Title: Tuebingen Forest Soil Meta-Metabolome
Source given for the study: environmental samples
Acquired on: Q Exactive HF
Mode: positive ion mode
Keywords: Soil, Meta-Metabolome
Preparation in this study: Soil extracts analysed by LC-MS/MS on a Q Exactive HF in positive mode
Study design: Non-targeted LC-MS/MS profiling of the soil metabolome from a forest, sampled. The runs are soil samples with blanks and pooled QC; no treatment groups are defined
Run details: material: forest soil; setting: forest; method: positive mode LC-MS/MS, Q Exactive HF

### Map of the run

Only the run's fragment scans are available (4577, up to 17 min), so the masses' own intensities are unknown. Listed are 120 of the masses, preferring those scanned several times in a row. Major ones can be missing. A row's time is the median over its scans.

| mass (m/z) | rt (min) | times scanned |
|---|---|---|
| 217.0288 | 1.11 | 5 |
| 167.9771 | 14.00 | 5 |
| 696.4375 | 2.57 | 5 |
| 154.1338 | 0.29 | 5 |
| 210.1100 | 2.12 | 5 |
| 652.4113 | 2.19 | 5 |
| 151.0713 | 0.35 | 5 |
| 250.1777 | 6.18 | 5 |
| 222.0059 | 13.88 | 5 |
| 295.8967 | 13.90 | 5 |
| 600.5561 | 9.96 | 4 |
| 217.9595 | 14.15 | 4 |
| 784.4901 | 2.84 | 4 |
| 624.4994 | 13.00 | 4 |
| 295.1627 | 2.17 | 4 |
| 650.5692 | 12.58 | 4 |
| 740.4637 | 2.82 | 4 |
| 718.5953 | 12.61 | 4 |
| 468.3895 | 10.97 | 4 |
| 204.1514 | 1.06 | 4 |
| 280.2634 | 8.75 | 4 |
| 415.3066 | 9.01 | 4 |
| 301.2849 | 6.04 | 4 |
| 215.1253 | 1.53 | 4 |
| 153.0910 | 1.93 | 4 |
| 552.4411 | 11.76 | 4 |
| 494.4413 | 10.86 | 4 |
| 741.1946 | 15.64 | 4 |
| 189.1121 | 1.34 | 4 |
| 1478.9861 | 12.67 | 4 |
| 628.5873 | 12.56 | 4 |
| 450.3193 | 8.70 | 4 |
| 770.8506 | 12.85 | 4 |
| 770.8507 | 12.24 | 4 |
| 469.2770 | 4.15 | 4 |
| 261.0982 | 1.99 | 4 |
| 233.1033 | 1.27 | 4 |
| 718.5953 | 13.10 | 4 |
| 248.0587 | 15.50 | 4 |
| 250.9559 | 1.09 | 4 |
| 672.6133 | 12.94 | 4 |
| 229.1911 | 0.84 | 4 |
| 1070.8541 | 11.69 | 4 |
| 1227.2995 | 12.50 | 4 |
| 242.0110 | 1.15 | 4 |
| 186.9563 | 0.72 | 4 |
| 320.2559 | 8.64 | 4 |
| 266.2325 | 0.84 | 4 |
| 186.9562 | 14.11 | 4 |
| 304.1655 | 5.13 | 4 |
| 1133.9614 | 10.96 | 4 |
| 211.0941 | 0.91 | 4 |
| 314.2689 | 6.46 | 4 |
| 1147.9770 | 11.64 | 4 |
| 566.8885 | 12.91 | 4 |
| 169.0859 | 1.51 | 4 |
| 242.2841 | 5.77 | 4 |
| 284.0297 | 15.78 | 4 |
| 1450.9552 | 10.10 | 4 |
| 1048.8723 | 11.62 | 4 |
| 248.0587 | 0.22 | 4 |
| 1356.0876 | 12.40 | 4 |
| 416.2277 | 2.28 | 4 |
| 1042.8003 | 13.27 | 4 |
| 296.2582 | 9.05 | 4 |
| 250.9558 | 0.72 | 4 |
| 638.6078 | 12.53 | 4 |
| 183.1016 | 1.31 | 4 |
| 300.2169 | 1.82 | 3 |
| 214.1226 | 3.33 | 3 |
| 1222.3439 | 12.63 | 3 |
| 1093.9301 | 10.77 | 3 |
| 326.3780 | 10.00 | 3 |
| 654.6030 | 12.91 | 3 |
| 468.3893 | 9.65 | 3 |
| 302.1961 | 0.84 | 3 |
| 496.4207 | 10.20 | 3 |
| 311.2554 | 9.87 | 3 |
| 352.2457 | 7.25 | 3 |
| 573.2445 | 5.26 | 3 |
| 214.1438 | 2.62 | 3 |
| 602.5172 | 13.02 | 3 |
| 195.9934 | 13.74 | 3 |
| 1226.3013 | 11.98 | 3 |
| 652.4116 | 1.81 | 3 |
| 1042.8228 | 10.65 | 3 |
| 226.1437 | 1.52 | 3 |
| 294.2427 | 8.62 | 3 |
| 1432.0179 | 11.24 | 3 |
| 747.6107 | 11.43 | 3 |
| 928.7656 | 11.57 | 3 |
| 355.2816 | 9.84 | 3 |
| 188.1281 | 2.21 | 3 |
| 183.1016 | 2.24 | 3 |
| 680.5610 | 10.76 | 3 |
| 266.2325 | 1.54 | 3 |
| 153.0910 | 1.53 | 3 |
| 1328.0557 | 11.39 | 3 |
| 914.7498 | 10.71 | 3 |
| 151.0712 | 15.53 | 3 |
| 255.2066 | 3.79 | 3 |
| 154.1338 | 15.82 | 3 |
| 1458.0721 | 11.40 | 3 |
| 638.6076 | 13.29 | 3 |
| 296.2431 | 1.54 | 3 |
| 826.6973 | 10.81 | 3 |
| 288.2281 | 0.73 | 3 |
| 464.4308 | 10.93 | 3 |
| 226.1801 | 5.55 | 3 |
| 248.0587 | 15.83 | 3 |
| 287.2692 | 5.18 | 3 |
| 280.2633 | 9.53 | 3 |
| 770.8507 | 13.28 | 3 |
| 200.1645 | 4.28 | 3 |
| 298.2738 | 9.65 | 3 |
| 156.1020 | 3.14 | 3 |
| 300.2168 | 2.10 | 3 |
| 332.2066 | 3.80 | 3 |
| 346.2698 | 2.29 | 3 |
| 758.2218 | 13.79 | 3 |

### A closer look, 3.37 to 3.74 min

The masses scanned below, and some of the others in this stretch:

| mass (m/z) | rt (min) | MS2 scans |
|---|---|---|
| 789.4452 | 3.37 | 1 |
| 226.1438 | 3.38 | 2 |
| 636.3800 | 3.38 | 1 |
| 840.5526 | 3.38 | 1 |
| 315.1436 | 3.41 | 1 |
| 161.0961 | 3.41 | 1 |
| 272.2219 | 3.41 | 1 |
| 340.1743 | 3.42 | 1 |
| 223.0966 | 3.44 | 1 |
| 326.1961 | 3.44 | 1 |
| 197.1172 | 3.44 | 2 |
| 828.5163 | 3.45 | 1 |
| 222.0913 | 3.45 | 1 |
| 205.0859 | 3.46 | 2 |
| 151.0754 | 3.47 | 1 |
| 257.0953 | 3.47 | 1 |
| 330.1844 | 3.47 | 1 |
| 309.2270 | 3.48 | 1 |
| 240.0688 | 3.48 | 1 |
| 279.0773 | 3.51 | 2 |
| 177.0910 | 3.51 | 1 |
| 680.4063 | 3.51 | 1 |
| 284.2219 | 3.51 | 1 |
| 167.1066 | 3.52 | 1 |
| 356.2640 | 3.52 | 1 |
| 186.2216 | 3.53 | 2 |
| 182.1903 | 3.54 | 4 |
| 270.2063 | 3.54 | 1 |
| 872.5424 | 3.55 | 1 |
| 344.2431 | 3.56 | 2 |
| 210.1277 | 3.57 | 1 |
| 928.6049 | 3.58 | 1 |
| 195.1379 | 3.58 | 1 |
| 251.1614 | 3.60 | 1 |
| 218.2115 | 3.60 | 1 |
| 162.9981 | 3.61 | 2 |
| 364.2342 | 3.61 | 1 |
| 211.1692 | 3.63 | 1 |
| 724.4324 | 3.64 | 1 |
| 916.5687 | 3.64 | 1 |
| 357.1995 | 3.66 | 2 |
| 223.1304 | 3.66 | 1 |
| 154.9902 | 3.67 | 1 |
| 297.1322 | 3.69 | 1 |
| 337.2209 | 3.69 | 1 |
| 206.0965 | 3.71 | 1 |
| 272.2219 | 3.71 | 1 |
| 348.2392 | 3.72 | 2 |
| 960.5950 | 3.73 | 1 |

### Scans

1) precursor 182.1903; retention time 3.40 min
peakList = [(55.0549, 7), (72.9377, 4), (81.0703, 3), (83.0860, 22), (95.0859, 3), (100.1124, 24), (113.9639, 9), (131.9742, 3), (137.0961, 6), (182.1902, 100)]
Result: Composition C12H24N+; not identified further. Confidence 0.99.
Peak formulas, by exact mass: 55.0549: C4H7+ (C8H17N lost); 81.0703: C6H9+ (C6H15N lost); 83.0860: C6H11+ (C6H13N lost); 95.0859: C7H11+ (C5H13N lost); 100.1124: C6H14N+ (C6H10 lost); 182.1902: C12H24N+ (precursor)

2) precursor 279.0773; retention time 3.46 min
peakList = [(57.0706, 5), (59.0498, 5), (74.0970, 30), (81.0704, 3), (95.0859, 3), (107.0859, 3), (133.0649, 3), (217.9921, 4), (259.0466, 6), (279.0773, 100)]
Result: Ion C11H16N2NaO3S+, likely [M+Na]+ of C11H16N2O3S; structure open. Another ion of the same compound would help confirm this. Confidence 0.92.
Peak formulas, by exact mass: 57.0706: C4H9+; 59.0498: C3H7O+; 74.0970: C4H12N+; 81.0704: C6H9+ (C5H7N2NaO3S lost); 95.0859: C7H11+ (C4H5N2NaO3S lost); 107.0859: C8H11+ (C3H5N2NaO3S lost); 133.0649: C9H9O+ (C2H7N2NaO2S lost); 279.0773: C11H16N2NaO3S+ (precursor)

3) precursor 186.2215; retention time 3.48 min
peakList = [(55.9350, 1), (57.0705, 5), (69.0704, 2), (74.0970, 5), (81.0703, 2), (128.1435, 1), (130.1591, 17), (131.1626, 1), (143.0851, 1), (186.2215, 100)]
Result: Composition C12H28N+; not identified further. Confidence 1.00.
Peak formulas, by exact mass: 57.0705: C4H9+ (C8H19N lost); 69.0704: C5H9+; 74.0970: C4H12N+ (C8H16 lost); 128.1435: C8H18N+ (C4H10 lost); 130.1591: C8H20N+ (C4H8 lost); 186.2215: C12H28N+ (precursor)

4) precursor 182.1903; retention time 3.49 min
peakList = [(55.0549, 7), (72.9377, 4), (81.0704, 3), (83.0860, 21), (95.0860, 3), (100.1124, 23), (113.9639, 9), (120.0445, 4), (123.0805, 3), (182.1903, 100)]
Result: Composition C12H24N+; not identified further. Confidence 1.00. Likely class: Organonitrogen compounds.
Peak formulas, by exact mass: 55.0549: C4H7+ (C8H17N lost); 81.0704: C6H9+ (C6H15N lost); 83.0860: C6H11+ (C6H13N lost); 95.0860: C7H11+ (C5H13N lost); 100.1124: C6H14N+ (C6H10 lost); 182.1903: C12H24N+ (precursor)

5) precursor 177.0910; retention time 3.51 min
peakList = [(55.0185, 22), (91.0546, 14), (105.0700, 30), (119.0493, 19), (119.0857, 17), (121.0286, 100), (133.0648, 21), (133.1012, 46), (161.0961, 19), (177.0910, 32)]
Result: Composition C11H13O2+; not identified further. Confidence 1.00.
Peak formulas, by exact mass: 55.0185: C3H3O+ (C8H10O lost); 91.0546: C7H7+ (C4H6O2 lost); 105.0700: C8H9+ (C3H4O2 lost); 119.0493: C8H7O+ (C3H6O lost); 119.0857: C9H11+ (C2H2O2 lost); 121.0286: C7H5O2+ (C4H8 lost); 133.0648: C9H9O+ (C2H4O lost); 133.1012: C10H13+ (CO2 lost); 177.0910: C11H13O2+ (precursor)

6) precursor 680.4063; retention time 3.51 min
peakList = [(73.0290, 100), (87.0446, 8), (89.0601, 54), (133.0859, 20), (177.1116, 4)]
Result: Ion C29H62NO16+, likely [M+NH4]+ of C29H58O16; structure open. Confidence 0.91.
Possible structures for C29H58O16 [M+NH4]+ (probability): 18% O=COCCOCCOCCOCCOCCOCCOCCOCCOCCOCCOCCOCCOCCOCCO (in silico); 7% O=C(O)CCOCCOCCOCCOCCOCCOCCOCCOCCOCCOCCOCCOCCOCCO; 4% COC(=O)COCCOCCOCCOCCOCCOCCOCCOCCOCCOCCOCCOCCOCCO; 71% other
Peak formulas, by exact mass: 73.0290: C3H5O2+; 87.0446: C4H7O2+; 89.0601: C4H9O2+; 133.0859: C6H13O3+

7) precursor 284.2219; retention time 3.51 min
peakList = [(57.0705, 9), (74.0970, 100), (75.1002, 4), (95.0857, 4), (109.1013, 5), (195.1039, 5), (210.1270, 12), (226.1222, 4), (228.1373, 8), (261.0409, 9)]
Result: Best ion formula, uncertain: C16H30NO3+. Confidence 0.87.
Peak formulas, by exact mass: 57.0705: C4H9+; 74.0970: C4H12N+; 95.0857: C7H11+ (C9H19NO3 lost); 109.1013: C8H13+ (C8H17NO3 lost)

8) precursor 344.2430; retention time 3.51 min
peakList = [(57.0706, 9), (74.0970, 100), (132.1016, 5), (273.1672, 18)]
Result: Composition C18H34NO5+; not identified further. Confidence 0.93.
Peak formulas, by exact mass: 57.0706: C4H9+; 74.0970: C4H12N+; 132.1016: C6H14NO2+

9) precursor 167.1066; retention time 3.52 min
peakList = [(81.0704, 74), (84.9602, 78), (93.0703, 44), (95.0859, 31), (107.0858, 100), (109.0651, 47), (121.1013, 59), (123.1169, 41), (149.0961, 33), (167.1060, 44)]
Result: Ion C10H15O2+, likely [M+H]+ of C10H14O2; structure open. Confidence 0.94.
Peak formulas, by exact mass: 81.0704: C6H9+ (C4H6O2 lost); 93.0703: C7H9+ (C3H6O2 lost); 95.0859: C7H11+ (C3H4O2 lost); 107.0858: C8H11+ (C2H4O2 lost); 109.0651: C7H9O+ (C3H6O lost); 121.1013: C9H13+ (CH2O2 lost); 123.1169: C9H15+ (CO2 lost); 149.0961: C10H13O+ (H2O lost); 167.1060: C10H15O2+ (precursor)

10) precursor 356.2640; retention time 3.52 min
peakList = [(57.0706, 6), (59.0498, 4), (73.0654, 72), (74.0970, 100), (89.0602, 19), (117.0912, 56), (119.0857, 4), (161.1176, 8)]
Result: Best ion formula, uncertain: C16H38NO7+. The call may need more than this one scan. Confidence 0.57.
Peak formulas, by exact mass: 57.0706: C4H9+; 59.0498: C3H7O+; 73.0654: C4H9O+; 89.0602: C4H9O2+; 117.0912: C6H13O2+; 119.0857: C9H11+; 161.1176: C8H17O3+

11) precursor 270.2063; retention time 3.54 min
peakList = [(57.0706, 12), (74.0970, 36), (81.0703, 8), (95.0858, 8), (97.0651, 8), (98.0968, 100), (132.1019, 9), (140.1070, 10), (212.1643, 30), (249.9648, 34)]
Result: Composition C15H28NO3+; not identified further. Confidence 0.98.
Possible structures for C15H27NO3 [M+H]+ (probability): 42% 1-(octanoylamino)cyclohexane-1-carboxylic acid, CCCCCCCC(=O)NC1(C(=O)O)CCCCC1; 58% other
Peak formulas, by exact mass: 57.0706: C4H9+; 74.0970: C4H12N+ (C11H16O3 lost); 81.0703: C6H9+ (C9H19NO3 lost); 95.0858: C7H11+ (C8H17NO3 lost); 97.0651: C6H9O+ (C9H19NO2 lost); 98.0968: C6H12N+ (C9H16O3 lost); 132.1019: C6H14NO2+ (C9H14O lost); 140.1070: C8H14NO+ (C7H14O2 lost); 212.1643: C12H22NO2+ (C3H6O lost)

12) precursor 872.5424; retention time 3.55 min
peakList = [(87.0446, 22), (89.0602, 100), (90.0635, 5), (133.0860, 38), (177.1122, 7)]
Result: [M+NH4]+ of C38H78O20, probably OCCOCCOCCOCCOCCOCCOCCOCCOCCOCCOCCOCCOCCOCCOCCOCCOCCOCCOCCO. Confidence 0.73.
Possible structures for C38H78O20 [M+NH4]+ (probability): 73% OCCOCCOCCOCCOCCOCCOCCOCCOCCOCCOCCOCCOCCOCCOCCOCCOCCOCCOCCO; 27% other
Peak formulas, by exact mass: 87.0446: C4H7O2+; 89.0602: C4H9O2+ from *CCOCCO; 133.0860: C6H13O3+ from *CCOCCOCCO; 177.1122: C8H17O4+ from *CCOCCOCCOCCO

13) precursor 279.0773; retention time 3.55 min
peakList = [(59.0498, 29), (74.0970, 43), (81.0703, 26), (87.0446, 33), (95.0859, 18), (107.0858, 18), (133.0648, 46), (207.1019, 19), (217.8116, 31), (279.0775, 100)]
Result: Ion C11H16N2NaO3S+, likely [M+Na]+ of C11H16N2O3S; structure open. Another ion of the same compound would help confirm this. Confidence 0.90.
Peak formulas, by exact mass: 59.0498: C3H7O+; 74.0970: C4H12N+; 81.0703: C6H9+ (C5H7N2NaO3S lost); 87.0446: C4H7O2+ (C7H9N2NaOS lost); 95.0859: C7H11+ (C4H5N2NaO3S lost); 107.0858: C8H11+ (C3H5N2NaO3S lost); 133.0648: C9H9O+ (C2H7N2NaO2S lost); 279.0775: C11H16N2NaO3S+ (precursor)

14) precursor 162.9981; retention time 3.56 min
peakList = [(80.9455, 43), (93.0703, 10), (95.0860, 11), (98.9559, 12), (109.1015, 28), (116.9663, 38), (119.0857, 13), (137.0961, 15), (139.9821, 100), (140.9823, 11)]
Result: Reads as inorganic or metal-containing ion. A better scan would help confirm this. Confidence 0.78.

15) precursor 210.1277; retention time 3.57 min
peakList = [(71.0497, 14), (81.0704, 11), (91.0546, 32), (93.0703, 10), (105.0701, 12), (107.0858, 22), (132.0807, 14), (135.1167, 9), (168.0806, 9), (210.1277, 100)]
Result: Best ion formula, uncertain: C15H16N+. Confidence 0.81.
Peak formulas, by exact mass: 81.0704: C6H9+ (C9H7N lost); 91.0546: C7H7+ (C8H9N lost); 93.0703: C7H9+ (C8H7N lost); 105.0701: C8H9+ (C7H7N lost); 107.0858: C8H11+ (C7H5N lost); 132.0807: C9H10N+ (C6H6 lost); 168.0806: C12H10N+ (C3H6 lost); 210.1277: C15H16N+ (precursor)

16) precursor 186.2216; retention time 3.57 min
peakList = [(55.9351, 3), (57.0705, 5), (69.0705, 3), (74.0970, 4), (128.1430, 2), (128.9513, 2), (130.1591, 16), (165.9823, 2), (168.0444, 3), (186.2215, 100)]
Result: Composition C12H28N+; not identified further. Confidence 1.00.
Peak formulas, by exact mass: 57.0705: C4H9+ (C8H19N lost); 69.0705: C5H9+; 74.0970: C4H12N+ (C8H16 lost); 128.1430: C8H18N+ (C4H10 lost); 130.1591: C8H20N+ (C4H8 lost); 186.2215: C12H28N+ (precursor)

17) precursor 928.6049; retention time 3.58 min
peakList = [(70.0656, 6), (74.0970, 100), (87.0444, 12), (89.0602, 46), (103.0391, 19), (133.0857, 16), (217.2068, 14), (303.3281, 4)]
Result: Small ions: 103.0391 C4H7O3+, 89.0602 C4H9O2+, 87.0444 C4H7O2+, 74.0970 C4H12N+, 70.0656 C4H8N+. Commonly read as 89.0602 (polyethylene glycol unit), though other structures fit.

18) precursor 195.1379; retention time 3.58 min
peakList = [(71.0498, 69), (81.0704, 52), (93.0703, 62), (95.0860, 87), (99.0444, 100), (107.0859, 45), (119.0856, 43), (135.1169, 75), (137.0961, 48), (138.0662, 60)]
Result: Composition C12H19O2+; not identified further. Confidence 1.00.
Peak formulas, by exact mass: 71.0498: C4H7O+ (C8H12O lost); 81.0704: C6H9+ (C6H10O2 lost); 93.0703: C7H9+ (C5H10O2 lost); 95.0860: C7H11+ (C5H8O2 lost); 99.0444: C5H7O2+ (C7H12 lost); 107.0859: C8H11+ (C4H8O2 lost); 119.0856: C9H11+ (C3H8O2 lost); 135.1169: C10H15+ (C2H4O2 lost); 137.0961: C9H13O+ (C3H6O lost)

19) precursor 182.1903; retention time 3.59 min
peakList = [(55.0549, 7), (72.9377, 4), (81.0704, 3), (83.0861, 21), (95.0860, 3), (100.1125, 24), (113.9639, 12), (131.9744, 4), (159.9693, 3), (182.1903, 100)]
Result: Composition C12H24N+; not identified further. Confidence 1.00.
Peak formulas, by exact mass: 55.0549: C4H7+ (C8H17N lost); 81.0704: C6H9+ (C6H15N lost); 83.0861: C6H11+ (C6H13N lost); 95.0860: C7H11+ (C5H13N lost); 100.1125: C6H14N+ (C6H10 lost); 182.1903: C12H24N+ (precursor)

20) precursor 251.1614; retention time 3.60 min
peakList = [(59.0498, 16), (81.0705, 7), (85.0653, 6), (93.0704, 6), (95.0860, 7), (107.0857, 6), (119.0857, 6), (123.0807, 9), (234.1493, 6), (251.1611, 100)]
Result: Small ions: 95.0860 C7H11+, 85.0653 C5H9O+, 81.0705 C6H9+, 59.0498 C3H7O+.

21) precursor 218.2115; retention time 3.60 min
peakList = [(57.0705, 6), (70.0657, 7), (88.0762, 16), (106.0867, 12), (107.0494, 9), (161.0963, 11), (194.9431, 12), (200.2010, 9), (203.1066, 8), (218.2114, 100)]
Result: Best ion formula, uncertain: C12H28NO2+.

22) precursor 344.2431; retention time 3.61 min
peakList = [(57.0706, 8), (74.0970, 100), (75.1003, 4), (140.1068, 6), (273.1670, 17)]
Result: Composition C18H34NO5+; not identified further. Confidence 0.93.
Peak formulas, by exact mass: 57.0706: C4H9+; 74.0970: C4H12N+; 140.1068: C8H14NO+

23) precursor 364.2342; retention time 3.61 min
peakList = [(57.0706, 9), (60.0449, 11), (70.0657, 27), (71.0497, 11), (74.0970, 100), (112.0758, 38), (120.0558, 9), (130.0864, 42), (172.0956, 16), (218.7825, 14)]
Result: Tentative formulas, best first: C18H30N5O3+, score 0.31. Small ions: 130.0864 C6H12NO2+, 120.0558 C6H6N3+, 112.0758 C6H10NO+, 74.0970 C4H12N+, 71.0497 C4H7O+, 70.0657 C4H8N+, 60.0449 C2H6NO+. Commonly read as 70.0657 (proline immonium), though other structures fit.

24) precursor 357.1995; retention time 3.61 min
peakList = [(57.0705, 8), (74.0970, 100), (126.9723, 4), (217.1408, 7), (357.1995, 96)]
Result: Tentative formulas, best first: C21H29N2OS+, score 0.56. If right, neutral C21H28N2OS, [M+H]+. Assuming C21H29N2OS+: assigned product ions: 74.0970 C4H12N+, 57.0705 C4H9+.

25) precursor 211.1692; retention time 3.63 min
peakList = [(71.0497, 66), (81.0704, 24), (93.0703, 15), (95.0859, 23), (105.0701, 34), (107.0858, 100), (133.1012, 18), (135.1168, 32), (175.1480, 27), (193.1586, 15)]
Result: Ion C13H23O2+, likely [M+H]+ of C13H22O2; structure open. Confidence 0.89.
Possible structures for C13H22O2 [M+H]+ (probability): 9% CC(=O)CCC=C(C)CCC(=O)C(C)C (in silico); 7% C=C1CCC(O)C(C)(C)C1CCC(C)=O; 4% 4-(4-hydroxy-2,6,6-trimethylcyclohexen-1-yl)butan-2-one, CC(=O)CCC1=C(C)CC(O)CC1(C)C; 80% other
Peak formulas, by exact mass: 71.0497: C4H7O+ (C9H16O lost); 81.0704: C6H9+ (C7H14O2 lost); 93.0703: C7H9+ (C6H14O2 lost); 95.0859: C7H11+ (C6H12O2 lost); 105.0701: C8H9+; 107.0858: C8H11+ (C5H12O2 lost); 133.1012: C10H13+; 135.1168: C10H15+ (C3H8O2 lost); 175.1480: C13H19+ (2 H2O lost); 193.1586: C13H21O+ (H2O lost)

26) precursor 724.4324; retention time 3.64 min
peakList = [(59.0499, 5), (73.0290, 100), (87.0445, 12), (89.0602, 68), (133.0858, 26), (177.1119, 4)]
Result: Ion C31H66NO17+, likely [M+NH4]+ of C31H62O17; structure open. Confidence 0.82. Likely class: Carboxylic acids and derivatives.
Possible structures for C31H62O17 [M+NH4]+ (probability): 15% O=C(O)CCOCCOCCOCCOCCOCCOCCOCCOCCOCCOCCOCCOCCOCCOCCO; 10% O=COCCOCCOCCOCCOCCOCCOCCOCCOCCOCCOCCOCCOCCOCCOCCO (in silico); 8% COC(=O)COCCOCCOCCOCCOCCOCCOCCOCCOCCOCCOCCOCCOCCOCCO; 67% other
Peak formulas, by exact mass: 59.0499: C3H7O+; 73.0290: C3H5O2+; 87.0445: C4H7O2+; 89.0602: C4H9O2+; 133.0858: C6H13O3+; 177.1119: C8H17O4+

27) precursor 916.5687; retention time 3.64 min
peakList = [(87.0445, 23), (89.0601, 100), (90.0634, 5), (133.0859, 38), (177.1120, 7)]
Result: [M+NH4]+ of C40H82O21, probably OCCOCCOCCOCCOCCOCCOCCOCCOCCOCCOCCOCCOCCOCCOCCOCCOCCOCCOCCOCCO. Confidence 0.77.
Possible structures for C40H82O21 [M+NH4]+ (probability): 77% OCCOCCOCCOCCOCCOCCOCCOCCOCCOCCOCCOCCOCCOCCOCCOCCOCCOCCOCCOCCO; 23% other
Peak formulas, by exact mass: 87.0445: C4H7O2+; 89.0601: C4H9O2+ from *CCOCCO; 133.0859: C6H13O3+ from *CCOCCOCCO; 177.1120: C8H17O4+ from *CCOCCOCCOCCO

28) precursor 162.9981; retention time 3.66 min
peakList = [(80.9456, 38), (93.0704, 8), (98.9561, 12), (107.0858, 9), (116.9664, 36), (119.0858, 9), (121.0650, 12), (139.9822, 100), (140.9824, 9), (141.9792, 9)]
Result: Reads as inorganic or metal-containing ion. A better scan would help confirm this. Confidence 0.78.

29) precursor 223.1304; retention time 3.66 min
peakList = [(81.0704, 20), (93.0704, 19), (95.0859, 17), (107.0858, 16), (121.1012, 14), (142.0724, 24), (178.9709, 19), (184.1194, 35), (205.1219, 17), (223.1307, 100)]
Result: Small ions: 95.0859 C7H11+, 81.0704 C6H9+.

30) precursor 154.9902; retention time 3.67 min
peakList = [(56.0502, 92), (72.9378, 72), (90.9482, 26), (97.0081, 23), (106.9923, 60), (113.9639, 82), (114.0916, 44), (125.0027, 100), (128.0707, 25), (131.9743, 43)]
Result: Reads as iron adduct ion (FeC4H7N2O+). Confidence 0.90.

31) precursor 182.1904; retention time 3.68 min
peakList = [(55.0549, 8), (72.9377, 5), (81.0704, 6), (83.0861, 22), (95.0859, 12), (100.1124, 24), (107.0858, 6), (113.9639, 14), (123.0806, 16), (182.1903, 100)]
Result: Composition C12H24N+; not identified further.

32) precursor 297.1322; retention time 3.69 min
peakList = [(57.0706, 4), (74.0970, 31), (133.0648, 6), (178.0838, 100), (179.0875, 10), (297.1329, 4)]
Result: Best ion formula, uncertain: C15H21O6+. A better scan would help confirm this. Confidence 0.58.
Peak formulas, by exact mass: 57.0706: C4H9+; 133.0648: C9H9O+ (C6H12O5 lost); 297.1329: C15H21O6+ (precursor)

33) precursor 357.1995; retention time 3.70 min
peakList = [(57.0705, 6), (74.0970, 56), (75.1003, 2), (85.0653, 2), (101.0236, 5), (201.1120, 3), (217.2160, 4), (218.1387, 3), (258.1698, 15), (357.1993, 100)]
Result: Tentative formulas, best first: C21H29N2OS+, score 0.24. Small ions: 101.0236 C4H5O3+, 74.0970 C4H12N+, 57.0705 C4H9+.

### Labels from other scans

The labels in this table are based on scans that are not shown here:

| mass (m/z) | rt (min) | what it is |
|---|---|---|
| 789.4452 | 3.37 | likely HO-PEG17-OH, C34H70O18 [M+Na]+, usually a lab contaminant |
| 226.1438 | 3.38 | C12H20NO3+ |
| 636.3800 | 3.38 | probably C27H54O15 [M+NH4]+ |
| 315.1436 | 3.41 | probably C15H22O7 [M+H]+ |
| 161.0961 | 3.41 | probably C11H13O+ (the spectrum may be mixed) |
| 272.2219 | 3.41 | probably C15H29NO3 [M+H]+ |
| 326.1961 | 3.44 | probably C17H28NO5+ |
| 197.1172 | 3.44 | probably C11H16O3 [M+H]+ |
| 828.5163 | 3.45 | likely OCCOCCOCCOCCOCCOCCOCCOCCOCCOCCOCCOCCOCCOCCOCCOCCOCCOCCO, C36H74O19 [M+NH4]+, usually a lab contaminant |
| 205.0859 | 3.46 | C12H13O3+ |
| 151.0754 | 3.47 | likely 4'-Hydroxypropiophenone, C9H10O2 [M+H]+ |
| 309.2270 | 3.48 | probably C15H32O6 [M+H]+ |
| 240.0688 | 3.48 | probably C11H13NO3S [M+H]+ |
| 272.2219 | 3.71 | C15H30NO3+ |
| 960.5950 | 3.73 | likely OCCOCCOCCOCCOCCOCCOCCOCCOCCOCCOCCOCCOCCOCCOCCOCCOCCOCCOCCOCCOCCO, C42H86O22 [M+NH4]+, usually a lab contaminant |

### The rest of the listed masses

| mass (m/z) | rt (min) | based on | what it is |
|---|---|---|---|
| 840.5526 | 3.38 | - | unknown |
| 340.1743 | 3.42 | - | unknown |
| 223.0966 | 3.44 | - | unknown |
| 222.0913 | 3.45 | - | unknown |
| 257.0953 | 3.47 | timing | probably [M+H]+ of the molecule that gives 279.0773 (C11H16N2O3S) |
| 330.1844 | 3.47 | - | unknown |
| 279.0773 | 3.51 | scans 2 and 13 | probably C11H16N2O3S [M+Na]+ |
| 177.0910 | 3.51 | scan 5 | C11H13O2+ |
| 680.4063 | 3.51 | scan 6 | probably C29H58O16 [M+NH4]+ |
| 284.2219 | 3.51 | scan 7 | tentatively C16H30NO3+ |
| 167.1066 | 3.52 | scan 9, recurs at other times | probably C10H14O2 [M+H]+ (perhaps background, or a peak's tail) |
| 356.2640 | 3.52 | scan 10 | tentatively C16H38NO7+ |
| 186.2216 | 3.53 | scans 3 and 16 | C12H28N+ |
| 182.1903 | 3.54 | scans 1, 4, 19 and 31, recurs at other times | C12H24N+ (perhaps background, or a peak's tail) |
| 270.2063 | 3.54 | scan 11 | C15H28NO3+ |
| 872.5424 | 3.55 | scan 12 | likely OCCOCCOCCOCCOCCOCCOCCOCCOCCOCCOCCOCCOCCOCCOCCOCCOCCOCCOCCO, C38H78O20 [M+NH4]+, usually a lab contaminant |
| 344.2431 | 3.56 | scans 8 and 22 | C18H34NO5+ |
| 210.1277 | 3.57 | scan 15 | tentatively C15H16N+ |
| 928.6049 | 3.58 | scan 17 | unknown |
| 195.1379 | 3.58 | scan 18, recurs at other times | C12H19O2+ (perhaps background, or a peak's tail) |
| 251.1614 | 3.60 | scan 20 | unknown |
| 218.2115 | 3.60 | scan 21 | tentatively C12H28NO2+ |
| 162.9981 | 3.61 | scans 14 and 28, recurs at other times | probably an inorganic or metal-containing ion (perhaps background, or a peak's tail) |
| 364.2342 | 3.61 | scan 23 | unknown |
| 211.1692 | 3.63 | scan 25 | probably C13H22O2 [M+H]+ |
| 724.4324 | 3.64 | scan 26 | probably C31H62O17 [M+NH4]+ |
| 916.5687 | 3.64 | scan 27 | likely OCCOCCOCCOCCOCCOCCOCCOCCOCCOCCOCCOCCOCCOCCOCCOCCOCCOCCOCCOCCO, C40H82O21 [M+NH4]+, usually a lab contaminant |
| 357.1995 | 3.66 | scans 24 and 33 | unknown |
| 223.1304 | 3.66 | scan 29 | unknown |
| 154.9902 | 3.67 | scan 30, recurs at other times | probably an iron adduct ion (perhaps background, or a peak's tail) |
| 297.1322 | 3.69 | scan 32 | tentatively C15H21O6+ |
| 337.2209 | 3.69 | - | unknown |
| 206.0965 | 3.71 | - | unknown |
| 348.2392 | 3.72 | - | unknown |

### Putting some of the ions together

- At 3.51 min, 2 masses probably come from one molecule, C11H16N2O3S: 279.0773 [M+Na]+ and 257.0953 [M+H]+.